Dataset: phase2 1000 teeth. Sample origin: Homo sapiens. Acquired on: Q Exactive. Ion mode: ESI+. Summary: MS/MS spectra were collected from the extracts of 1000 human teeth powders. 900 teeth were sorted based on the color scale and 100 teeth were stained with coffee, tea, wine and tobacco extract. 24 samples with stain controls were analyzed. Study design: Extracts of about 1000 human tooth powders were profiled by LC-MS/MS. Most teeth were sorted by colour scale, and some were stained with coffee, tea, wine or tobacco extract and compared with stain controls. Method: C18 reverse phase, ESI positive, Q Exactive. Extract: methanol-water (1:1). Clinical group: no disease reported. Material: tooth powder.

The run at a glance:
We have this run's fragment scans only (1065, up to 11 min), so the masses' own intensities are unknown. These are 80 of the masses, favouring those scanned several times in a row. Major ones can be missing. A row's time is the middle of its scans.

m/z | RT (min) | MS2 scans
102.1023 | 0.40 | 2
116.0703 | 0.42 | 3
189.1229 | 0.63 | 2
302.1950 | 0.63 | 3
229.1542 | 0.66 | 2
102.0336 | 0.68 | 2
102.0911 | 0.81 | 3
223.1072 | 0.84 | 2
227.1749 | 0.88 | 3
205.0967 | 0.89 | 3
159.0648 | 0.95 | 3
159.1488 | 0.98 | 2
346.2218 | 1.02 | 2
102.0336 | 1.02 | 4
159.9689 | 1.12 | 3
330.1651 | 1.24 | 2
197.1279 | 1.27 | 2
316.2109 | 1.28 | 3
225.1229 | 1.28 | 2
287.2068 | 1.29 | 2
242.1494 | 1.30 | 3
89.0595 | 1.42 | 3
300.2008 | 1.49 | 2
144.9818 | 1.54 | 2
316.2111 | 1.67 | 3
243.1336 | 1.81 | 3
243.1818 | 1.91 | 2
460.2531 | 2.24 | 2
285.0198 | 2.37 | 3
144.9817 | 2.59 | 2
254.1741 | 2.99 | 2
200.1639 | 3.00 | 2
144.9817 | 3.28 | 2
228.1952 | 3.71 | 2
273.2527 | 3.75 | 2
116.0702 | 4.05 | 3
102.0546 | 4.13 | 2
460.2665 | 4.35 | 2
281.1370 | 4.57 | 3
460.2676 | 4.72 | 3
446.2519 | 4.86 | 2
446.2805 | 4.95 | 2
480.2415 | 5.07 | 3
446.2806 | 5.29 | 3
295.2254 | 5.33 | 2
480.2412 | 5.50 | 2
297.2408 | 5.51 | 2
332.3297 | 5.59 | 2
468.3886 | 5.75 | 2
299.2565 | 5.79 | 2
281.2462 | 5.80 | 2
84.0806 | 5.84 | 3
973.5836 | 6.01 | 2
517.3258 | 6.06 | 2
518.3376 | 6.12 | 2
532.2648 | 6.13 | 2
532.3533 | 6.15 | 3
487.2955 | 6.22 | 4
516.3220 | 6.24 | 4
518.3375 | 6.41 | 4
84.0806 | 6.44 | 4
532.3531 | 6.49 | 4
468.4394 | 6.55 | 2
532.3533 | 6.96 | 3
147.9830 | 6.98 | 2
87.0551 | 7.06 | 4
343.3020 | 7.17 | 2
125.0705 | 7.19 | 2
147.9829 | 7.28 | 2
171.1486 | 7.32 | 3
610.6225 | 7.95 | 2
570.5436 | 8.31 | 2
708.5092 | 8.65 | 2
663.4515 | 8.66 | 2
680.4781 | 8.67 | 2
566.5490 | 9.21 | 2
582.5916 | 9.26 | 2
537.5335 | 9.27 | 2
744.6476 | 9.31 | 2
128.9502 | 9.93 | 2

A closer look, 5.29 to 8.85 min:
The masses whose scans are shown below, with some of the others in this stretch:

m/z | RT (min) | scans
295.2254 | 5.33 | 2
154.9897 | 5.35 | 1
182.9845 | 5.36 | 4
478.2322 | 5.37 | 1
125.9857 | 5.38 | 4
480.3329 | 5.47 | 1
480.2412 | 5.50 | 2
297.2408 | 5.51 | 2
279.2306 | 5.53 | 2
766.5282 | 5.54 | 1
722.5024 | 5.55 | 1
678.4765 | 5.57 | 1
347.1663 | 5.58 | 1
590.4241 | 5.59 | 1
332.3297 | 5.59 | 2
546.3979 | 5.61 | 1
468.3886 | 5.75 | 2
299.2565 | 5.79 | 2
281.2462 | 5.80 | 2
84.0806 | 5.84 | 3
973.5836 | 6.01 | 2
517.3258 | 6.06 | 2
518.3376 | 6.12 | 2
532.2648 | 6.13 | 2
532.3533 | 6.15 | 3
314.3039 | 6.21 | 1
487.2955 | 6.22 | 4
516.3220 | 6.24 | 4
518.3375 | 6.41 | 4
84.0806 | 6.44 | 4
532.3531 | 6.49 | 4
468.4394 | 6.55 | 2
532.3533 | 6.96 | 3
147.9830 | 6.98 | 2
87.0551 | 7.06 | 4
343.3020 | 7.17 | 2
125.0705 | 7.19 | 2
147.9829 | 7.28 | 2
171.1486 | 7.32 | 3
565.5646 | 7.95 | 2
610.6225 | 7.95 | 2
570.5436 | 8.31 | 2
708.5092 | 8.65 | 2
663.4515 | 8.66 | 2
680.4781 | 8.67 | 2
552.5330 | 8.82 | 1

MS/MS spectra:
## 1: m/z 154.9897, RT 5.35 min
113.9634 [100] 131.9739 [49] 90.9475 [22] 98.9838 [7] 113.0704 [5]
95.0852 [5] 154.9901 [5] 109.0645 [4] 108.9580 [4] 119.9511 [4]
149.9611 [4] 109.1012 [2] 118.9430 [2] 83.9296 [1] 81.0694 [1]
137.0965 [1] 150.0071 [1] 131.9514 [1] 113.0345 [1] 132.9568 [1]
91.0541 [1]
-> Likely inorganic or metal-containing ion. Confidence 0.80.

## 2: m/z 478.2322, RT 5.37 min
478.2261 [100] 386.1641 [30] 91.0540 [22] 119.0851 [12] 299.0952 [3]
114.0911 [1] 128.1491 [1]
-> Low-mass fragments fit 119.0851 C9H11+, 91.0540 C7H7+.

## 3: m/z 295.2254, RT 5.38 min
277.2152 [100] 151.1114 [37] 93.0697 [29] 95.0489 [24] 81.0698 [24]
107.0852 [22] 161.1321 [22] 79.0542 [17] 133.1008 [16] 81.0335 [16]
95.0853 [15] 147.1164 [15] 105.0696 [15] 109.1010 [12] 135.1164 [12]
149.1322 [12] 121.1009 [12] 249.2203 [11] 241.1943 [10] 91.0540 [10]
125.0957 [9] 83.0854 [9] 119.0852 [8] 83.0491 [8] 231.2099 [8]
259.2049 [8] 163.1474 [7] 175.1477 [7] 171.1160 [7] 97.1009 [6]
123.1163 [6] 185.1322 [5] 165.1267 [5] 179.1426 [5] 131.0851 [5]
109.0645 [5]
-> A weak lead: FA 18:3;O, C18H30O3, [M+H]+. Confidence 0.55.
Peak assignments:
- 79.0542: C6H7+
- 81.0335: C5H5O+
- 81.0698: C6H9+
- 83.0491: C5H7O+
- 83.0854: C6H11+
- 91.0540: C7H7+
- 93.0697: C7H9+
- 95.0489: C6H7O+
- 95.0853: C7H11+
- 97.1009: C7H13+
- 105.0696: C8H9+
- 107.0852: C8H11+
- 109.0645: C7H9O+
- 109.1010: C8H13+
- 119.0852: C9H11+
- 121.1009: C9H13+
- 123.1163: C9H15+
- 125.0957: C8H13O+
- 131.0851: C10H11+
- 133.1008: C10H13+
- 135.1164: C10H15+
- 147.1164: C11H15+
- 149.1322: C11H17+
- 151.1114: C10H15O+
- 161.1321: C12H17+
- 163.1474: C12H19+
- 165.1267: C11H17O+
- 175.1477: C13H19+
- 179.1426: C12H19O+
- 231.2099: C17H27+
- 241.1943: C18H25+
- 249.2203: C17H29O+
- 259.2049: C18H27O+
- 277.2152: C18H29O2+

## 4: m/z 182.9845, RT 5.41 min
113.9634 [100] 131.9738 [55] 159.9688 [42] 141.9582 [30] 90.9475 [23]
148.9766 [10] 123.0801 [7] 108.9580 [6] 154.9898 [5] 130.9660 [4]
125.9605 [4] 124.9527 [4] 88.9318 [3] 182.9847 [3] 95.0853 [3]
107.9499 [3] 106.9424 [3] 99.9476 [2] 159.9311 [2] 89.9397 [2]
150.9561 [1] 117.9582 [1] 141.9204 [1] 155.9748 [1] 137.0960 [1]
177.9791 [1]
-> Likely inorganic or metal-containing ion. Confidence 0.80.

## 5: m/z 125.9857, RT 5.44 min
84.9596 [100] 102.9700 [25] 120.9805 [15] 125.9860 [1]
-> Probably not a sample metabolite as such: calcium adduct ion, CaC3H4NO2+. Confidence 0.65.

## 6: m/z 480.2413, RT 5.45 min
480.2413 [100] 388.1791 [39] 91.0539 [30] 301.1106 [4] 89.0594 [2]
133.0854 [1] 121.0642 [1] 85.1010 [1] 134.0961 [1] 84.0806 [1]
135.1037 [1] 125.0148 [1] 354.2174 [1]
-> Tentative formulas, best first: C21H38NO11+ 0.77. Under C21H38NO11+: assigned ions: 388.1791 C14H30NO11+, 301.1106 C10H21O10+, 91.0539 C7H7+.

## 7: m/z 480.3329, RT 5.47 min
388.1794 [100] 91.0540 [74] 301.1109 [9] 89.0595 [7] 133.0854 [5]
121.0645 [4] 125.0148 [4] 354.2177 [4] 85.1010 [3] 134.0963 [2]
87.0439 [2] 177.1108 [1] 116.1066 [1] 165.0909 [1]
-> Low-mass fragments fit 91.0540 C7H7+, 89.0595 C4H9O2+.

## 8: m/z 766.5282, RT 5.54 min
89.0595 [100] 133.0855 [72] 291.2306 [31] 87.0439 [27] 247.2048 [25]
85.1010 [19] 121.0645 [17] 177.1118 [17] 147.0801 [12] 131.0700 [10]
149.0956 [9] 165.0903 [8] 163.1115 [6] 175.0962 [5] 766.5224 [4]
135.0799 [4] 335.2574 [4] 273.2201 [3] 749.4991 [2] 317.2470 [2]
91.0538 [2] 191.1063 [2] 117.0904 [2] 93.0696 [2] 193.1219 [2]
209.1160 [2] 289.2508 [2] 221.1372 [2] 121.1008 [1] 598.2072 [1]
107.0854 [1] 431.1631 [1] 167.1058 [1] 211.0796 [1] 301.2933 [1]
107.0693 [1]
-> [M+NH4]+ of C39H72O13; a weak lead is CCCCCCCCCc1ccc(OCCOCCOCCOCCOCCOCCOCCOCCOCCOCCOCCOCCO)cc1 or something close to it. Confidence 0.52.
Structure candidates for C39H72O13 [M+NH4]+, most likely first:
- CCCCCCCCCc1ccc(OCCOCCOCCOCCOCCOCCOCCOCCOCCOCCOCCOCCO)cc1, p=0.33
- CCCCCCC(C)(C)c1ccc(OCCOCCOCCOCCOCCOCCOCCOCCOCCOCCOCCOCCO)cc1, p=0.04
- none of these, p=0.63
Peak assignments:
- 85.1010: C6H13+
- 87.0439: C4H7O2+
- 89.0595: C4H9O2+
- 121.0645: C8H9O+
- 131.0700: C6H11O3+
- 133.0855: C6H13O3+
- 135.0799: C9H11O+
- 147.0801: C10H11O+
- 149.0956: C10H13O+
- 163.1115: C11H15O+
- 165.0903: C10H13O2+
- 175.0962: C8H15O4+
- 177.1118: C8H17O4+
- 247.2048: C17H27O+
- 291.2306: C19H31O2+
- 335.2574: C21H35O3+
- 766.5224: C39H76NO13+ precursor

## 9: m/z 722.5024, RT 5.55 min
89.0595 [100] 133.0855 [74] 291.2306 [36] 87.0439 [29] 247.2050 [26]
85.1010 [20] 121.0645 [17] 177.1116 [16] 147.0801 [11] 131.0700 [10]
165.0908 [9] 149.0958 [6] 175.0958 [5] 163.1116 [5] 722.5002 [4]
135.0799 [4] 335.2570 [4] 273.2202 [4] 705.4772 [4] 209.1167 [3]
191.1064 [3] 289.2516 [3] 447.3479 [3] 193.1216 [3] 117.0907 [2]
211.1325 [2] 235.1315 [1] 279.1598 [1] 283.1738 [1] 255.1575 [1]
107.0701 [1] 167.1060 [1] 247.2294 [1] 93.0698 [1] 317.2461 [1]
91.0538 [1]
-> [M+NH4]+ of C37H68O12; a weak lead is CCCCCCCCCc1ccc(OCCOCCOCCOCCOCCOCCOCCOCCOCCOCCOCCO)cc1 or something close to it. Confidence 0.52. Likely class: Phenol ethers.
Structure candidates for C37H68O12 [M+NH4]+, most likely first:
- CCCCCCCCCc1ccc(OCCOCCOCCOCCOCCOCCOCCOCCOCCOCCOCCO)cc1, p=0.37
- CCCCCCC(C)(C)c1ccc(OCCOCCOCCOCCOCCOCCOCCOCCOCCOCCOCCO)cc1, p=0.11
- CCC(C)CCC(CC)c1ccc(OCCOCCOCCOCCOCCOCCOCCOCCOCCOCCOCCO)cc1, p=0.06
- none of these, p=0.46
Peak assignments:
- 85.1010: C6H13+
- 87.0439: C4H7O2+
- 89.0595: C4H9O2+
- 121.0645: C8H9O+
- 131.0700: C6H11O3+
- 133.0855: C6H13O3+
- 135.0799: C9H11O+
- 147.0801: C10H11O+
- 149.0958: C10H13O+
- 163.1116: C11H15O+
- 165.0908: C10H13O2+
- 175.0958: C8H15O4+
- 177.1116: C8H17O4+
- 247.2050: C17H27O+
- 291.2306: C19H31O2+
- 722.5002: C37H72NO12+ precursor

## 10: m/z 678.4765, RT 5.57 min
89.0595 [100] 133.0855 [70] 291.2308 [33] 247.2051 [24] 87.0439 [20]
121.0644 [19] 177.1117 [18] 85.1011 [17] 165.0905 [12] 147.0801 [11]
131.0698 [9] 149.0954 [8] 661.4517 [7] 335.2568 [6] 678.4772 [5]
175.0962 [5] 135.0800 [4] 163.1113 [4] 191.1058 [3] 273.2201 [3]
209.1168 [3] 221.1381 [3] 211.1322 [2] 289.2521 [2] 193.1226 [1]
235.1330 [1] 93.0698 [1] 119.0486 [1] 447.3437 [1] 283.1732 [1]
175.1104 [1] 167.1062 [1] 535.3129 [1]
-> [M+NH4]+ of C35H64O11; a weak lead is CCCCCCCCCc1ccc(OCCOCCOCCOCCOCCOCCOCCOCCOCCOCCO)cc1 or something close to it. Confidence 0.52. Likely class: Phenol ethers.
Structure candidates for C35H64O11 [M+NH4]+, most likely first:
- CCCCCCCCCc1ccc(OCCOCCOCCOCCOCCOCCOCCOCCOCCOCCO)cc1, p=0.18
- CCCCCCC(C)(C)c1ccc(OCCOCCOCCOCCOCCOCCOCCOCCOCCOCCO)cc1, p=0.14
- CC(C)CC(C)CC(C)c1ccc(OCCOCCOCCOCCOCCOCCOCCOCCOCCOCCO)cc1, p=0.06
- none of these, p=0.62
Peak assignments:
- 85.1011: C6H13+
- 87.0439: C4H7O2+
- 89.0595: C4H9O2+
- 121.0644: C8H9O+
- 131.0698: C6H11O3+
- 133.0855: C6H13O3+
- 135.0800: C9H11O+
- 147.0801: C10H11O+
- 149.0954: C10H13O+
- 165.0905: C10H13O2+
- 175.0962: C8H15O4+
- 177.1117: C8H17O4+
- 247.2051: C17H27O+
- 291.2308: C19H31O2+
- 335.2568: C21H35O3+
- 661.4517: C35H65O11+
- 678.4772: C35H68NO11+ precursor

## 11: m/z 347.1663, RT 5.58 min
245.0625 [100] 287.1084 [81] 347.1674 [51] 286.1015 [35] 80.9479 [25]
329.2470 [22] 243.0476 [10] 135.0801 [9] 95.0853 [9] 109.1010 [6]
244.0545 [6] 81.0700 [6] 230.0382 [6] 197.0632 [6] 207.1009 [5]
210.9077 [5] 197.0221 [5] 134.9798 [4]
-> Tentative formulas, best first: C20H27O3S+ 0.26; C14H28NaO8+ 0.22. Low-mass fragments fit 109.1010 C8H13+, 95.0853 C7H11+, 81.0700 C6H9+.

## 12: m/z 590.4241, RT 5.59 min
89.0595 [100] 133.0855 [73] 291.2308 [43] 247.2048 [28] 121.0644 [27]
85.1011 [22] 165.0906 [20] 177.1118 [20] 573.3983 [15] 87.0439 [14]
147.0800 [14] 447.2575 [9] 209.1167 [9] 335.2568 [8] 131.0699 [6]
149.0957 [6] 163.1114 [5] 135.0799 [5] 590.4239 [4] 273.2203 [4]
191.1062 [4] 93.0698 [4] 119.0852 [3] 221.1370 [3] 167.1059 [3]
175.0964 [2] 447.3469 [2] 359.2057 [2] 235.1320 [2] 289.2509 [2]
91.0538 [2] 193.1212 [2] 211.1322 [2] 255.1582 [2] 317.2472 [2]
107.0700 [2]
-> [M+NH4]+ of C31H56O9; a weak lead is CCCCCCCCCc1ccc(OCCOCCOCCOCCOCCOCCOCCOCCO)cc1 or something close to it. Confidence 0.52.
Structure candidates for C31H56O9 [M+NH4]+, most likely first:
- CCCCCCCCCc1ccc(OCCOCCOCCOCCOCCOCCOCCOCCO)cc1, p=0.30
- CCCCCCC(C)(C)c1ccc(OCCOCCOCCOCCOCCOCCOCCOCCO)cc1, p=0.20
- none of these, p=0.50
Peak assignments:
- 85.1011: C6H13+
- 87.0439: C4H7O2+
- 121.0644: C8H9O+
- 131.0699: C6H11O3+
- 135.0799: C9H11O+
- 147.0800: C10H11O+
- 149.0957: C10H13O+
- 163.1114: C11H15O+
- 165.0906: C10H13O2+
- 209.1167: C12H17O3+
- 247.2048: C17H27O+
- 291.2308: C19H31O2+
- 447.2575: C22H39O9+
- 573.3983: C31H57O9+
- 590.4239: C31H60NO9+ precursor

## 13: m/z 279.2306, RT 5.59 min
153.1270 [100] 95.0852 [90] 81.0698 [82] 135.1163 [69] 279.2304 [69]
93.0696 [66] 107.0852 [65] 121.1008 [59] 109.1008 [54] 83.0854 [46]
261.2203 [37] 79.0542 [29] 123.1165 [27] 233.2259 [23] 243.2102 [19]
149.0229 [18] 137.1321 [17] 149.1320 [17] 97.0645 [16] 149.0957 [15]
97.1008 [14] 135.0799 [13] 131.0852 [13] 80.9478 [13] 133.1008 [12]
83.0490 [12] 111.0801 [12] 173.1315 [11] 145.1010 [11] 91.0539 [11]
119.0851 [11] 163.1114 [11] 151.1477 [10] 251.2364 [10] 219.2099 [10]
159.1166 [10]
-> Ion formula C18H31O2+; adduct and structure open. Confidence 1.00.
Peak assignments:
- 79.0542: C6H7+
- 81.0698: C6H9+
- 83.0490: C5H7O+
- 83.0854: C6H11+
- 91.0539: C7H7+
- 93.0696: C7H9+
- 95.0852: C7H11+
- 97.0645: C6H9O+
- 97.1008: C7H13+
- 107.0852: C8H11+
- 109.1008: C8H13+
- 111.0801: C7H11O+
- 119.0851: C9H11+
- 121.1008: C9H13+
- 123.1165: C9H15+
- 131.0852: C10H11+
- 133.1008: C10H13+
- 135.0799: C9H11O+
- 135.1163: C10H15+
- 137.1321: C10H17+
- 145.1010: C11H13+
- 149.0957: C10H13O+
- 149.1320: C11H17+
- 151.1477: C11H19+
- 153.1270: C10H17O+
- 163.1114: C11H15O+
- 219.2099: C16H27+
- 233.2259: C17H29+
- 243.2102: C18H27+
- 251.2364: C17H31O+
- 261.2203: C18H29O+
- 279.2304: C18H31O2+ precursor

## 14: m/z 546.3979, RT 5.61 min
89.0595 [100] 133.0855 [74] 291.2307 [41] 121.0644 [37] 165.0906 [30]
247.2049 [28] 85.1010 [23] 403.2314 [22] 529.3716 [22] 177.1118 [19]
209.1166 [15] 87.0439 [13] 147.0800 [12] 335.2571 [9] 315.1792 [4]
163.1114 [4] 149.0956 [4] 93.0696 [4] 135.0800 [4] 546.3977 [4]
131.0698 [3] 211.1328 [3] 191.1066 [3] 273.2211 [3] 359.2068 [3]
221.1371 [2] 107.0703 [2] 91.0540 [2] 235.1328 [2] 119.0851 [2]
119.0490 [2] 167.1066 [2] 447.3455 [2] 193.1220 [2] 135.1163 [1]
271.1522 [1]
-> [M+NH4]+ of C29H52O8; a weak lead is CCCCCCCCCc1ccc(OCCOCCOCCOCCOCCOCCOCCO)cc1 or something close to it. Confidence 0.52. Likely class: Benzene and substituted derivatives.
Structure candidates for C29H52O8 [M+NH4]+, most likely first:
- CCCCCCCCCc1ccc(OCCOCCOCCOCCOCCOCCOCCO)cc1, p=0.22
- CCCCCCC(C)(C)c1ccc(OCCOCCOCCOCCOCCOCCOCCO)cc1, p=0.18
- none of these, p=0.60
Peak assignments:
- 85.1010: C6H13+
- 87.0439: C4H7O2+
- 93.0696: C7H9+
- 121.0644: C8H9O+
- 135.0800: C9H11O+
- 147.0800: C10H11O+
- 149.0956: C10H13O+
- 163.1114: C11H15O+
- 165.0906: C10H13O2+
- 209.1166: C12H17O3+
- 247.2049: C17H27O+
- 291.2307: C19H31O2+
- 315.1792: C16H27O6+
- 403.2314: C20H35O8+
- 529.3716: C29H53O8+
- 546.3977: C29H56NO8+ precursor

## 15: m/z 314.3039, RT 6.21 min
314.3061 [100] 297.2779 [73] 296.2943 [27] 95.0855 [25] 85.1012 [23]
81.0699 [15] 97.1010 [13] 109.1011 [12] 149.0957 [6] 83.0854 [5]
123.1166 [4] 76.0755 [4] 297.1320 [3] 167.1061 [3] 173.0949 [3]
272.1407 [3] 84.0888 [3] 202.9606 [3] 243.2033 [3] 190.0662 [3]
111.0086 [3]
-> [M+H]+ of Heptadecanoyl Ethanolamide (C19H39NO2); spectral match. C(CCCCCC)CCCCCCCCCC(=O)NCCO Branching and double-bond position are not determined by this spectrum.
Peak assignments:
- 81.0699: C6H9+
- 83.0854: C6H11+
- 85.1012: C6H13+
- 95.0855: C7H11+
- 97.1010: C7H13+
- 109.1011: C8H13+
- 123.1166: C9H15+
- 296.2943: C19H38NO+
- 297.2779: C19H37O2+
- 314.3061: C19H40NO2+ precursor

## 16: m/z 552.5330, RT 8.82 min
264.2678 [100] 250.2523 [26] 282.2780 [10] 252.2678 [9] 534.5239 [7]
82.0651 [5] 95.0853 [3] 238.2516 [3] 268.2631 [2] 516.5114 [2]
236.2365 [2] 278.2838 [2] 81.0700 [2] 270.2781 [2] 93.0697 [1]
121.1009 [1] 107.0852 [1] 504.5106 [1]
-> ceramide; Cer 18:1;O2/17:0; C35H69NO3; [M+H]+.
Peak assignments:
- 82.0651: C5H8N+
- 250.2523: C17H32N+
- 252.2678: C17H34N+
- 264.2678: C18H34N+
- 282.2780: C18H36NO+
- 534.5239: C35H68NO2+

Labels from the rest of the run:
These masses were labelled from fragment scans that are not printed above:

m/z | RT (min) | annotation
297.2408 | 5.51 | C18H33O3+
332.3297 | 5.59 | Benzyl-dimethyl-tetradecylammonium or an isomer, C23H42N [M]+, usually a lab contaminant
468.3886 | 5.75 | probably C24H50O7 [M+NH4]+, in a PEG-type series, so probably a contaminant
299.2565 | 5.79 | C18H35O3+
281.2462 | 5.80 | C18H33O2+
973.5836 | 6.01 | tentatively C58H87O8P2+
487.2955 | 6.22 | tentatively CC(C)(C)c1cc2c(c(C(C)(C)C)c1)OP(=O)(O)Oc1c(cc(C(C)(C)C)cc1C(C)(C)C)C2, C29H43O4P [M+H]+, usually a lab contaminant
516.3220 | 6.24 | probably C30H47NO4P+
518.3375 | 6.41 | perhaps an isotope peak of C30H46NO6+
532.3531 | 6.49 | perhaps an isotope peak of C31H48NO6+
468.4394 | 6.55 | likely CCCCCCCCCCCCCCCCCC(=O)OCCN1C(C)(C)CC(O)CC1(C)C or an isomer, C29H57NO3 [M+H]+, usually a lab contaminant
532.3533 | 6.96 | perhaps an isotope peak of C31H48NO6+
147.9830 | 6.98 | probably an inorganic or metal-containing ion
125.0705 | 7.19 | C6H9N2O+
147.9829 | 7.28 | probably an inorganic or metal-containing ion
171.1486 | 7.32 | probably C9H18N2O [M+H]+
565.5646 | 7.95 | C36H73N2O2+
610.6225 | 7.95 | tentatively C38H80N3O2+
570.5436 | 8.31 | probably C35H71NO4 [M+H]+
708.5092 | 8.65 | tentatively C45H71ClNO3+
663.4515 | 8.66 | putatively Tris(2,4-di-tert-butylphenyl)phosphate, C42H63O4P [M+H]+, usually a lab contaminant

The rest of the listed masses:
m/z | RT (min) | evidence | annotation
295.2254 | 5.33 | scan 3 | tentatively FA 18:3;O, C18H30O3 [M+H]+
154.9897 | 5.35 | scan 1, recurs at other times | probably an inorganic or metal-containing ion (perhaps background, or a peak's tail)
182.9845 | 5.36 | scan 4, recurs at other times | probably an inorganic or metal-containing ion (perhaps background, or a peak's tail)
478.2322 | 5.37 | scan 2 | unlabelled
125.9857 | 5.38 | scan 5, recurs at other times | probably a calcium adduct ion (perhaps background, or a peak's tail)
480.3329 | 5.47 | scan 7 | unlabelled
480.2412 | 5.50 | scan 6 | unlabelled
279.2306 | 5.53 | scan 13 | C18H31O2+
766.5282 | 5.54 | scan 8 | tentatively CCCCCCCCCc1ccc(OCCOCCOCCOCCOCCOCCOCCOCCOCCOCCOCCOCCO)cc1 or an isomer, C39H72O13 [M+NH4]+, usually a lab contaminant
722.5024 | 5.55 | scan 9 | tentatively CCCCCCCCCc1ccc(OCCOCCOCCOCCOCCOCCOCCOCCOCCOCCOCCO)cc1 or an isomer, C37H68O12 [M+NH4]+, usually a lab contaminant
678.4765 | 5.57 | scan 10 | tentatively CCCCCCCCCc1ccc(OCCOCCOCCOCCOCCOCCOCCOCCOCCOCCO)cc1 or an isomer, C35H64O11 [M+NH4]+, usually a lab contaminant
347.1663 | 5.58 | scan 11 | unlabelled
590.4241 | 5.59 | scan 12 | tentatively CCCCCCCCCc1ccc(OCCOCCOCCOCCOCCOCCOCCOCCO)cc1 or an isomer, C31H56O9 [M+NH4]+, usually a lab contaminant
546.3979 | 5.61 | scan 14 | tentatively CCCCCCCCCc1ccc(OCCOCCOCCOCCOCCOCCOCCO)cc1 or an isomer, C29H52O8 [M+NH4]+, usually a lab contaminant
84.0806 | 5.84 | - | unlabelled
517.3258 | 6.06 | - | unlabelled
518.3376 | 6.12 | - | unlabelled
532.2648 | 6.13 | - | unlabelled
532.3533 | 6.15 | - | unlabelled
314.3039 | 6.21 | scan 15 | putatively Heptadecanoyl Ethanolamide or an isomer, C19H39NO2 [M+H]+
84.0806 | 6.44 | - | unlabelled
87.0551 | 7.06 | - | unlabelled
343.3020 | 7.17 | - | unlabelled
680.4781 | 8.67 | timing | probably [M+NH4]+ of the molecule that gives 663.4515 (putatively Tris(2,4-di-tert-butylphenyl)phosphate), usually a lab contaminant
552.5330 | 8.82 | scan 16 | Cer 18:1;O2/17:0, C35H69NO3 [M+H]+

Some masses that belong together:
- At 8.66 min, 2 masses probably come from one molecule, putatively Tris(2,4-di-tert-butylphenyl)phosphate (C42H63O4P), usually a lab contaminant: 663.4515 [M+H]+ and 680.4781 [M+NH4]+.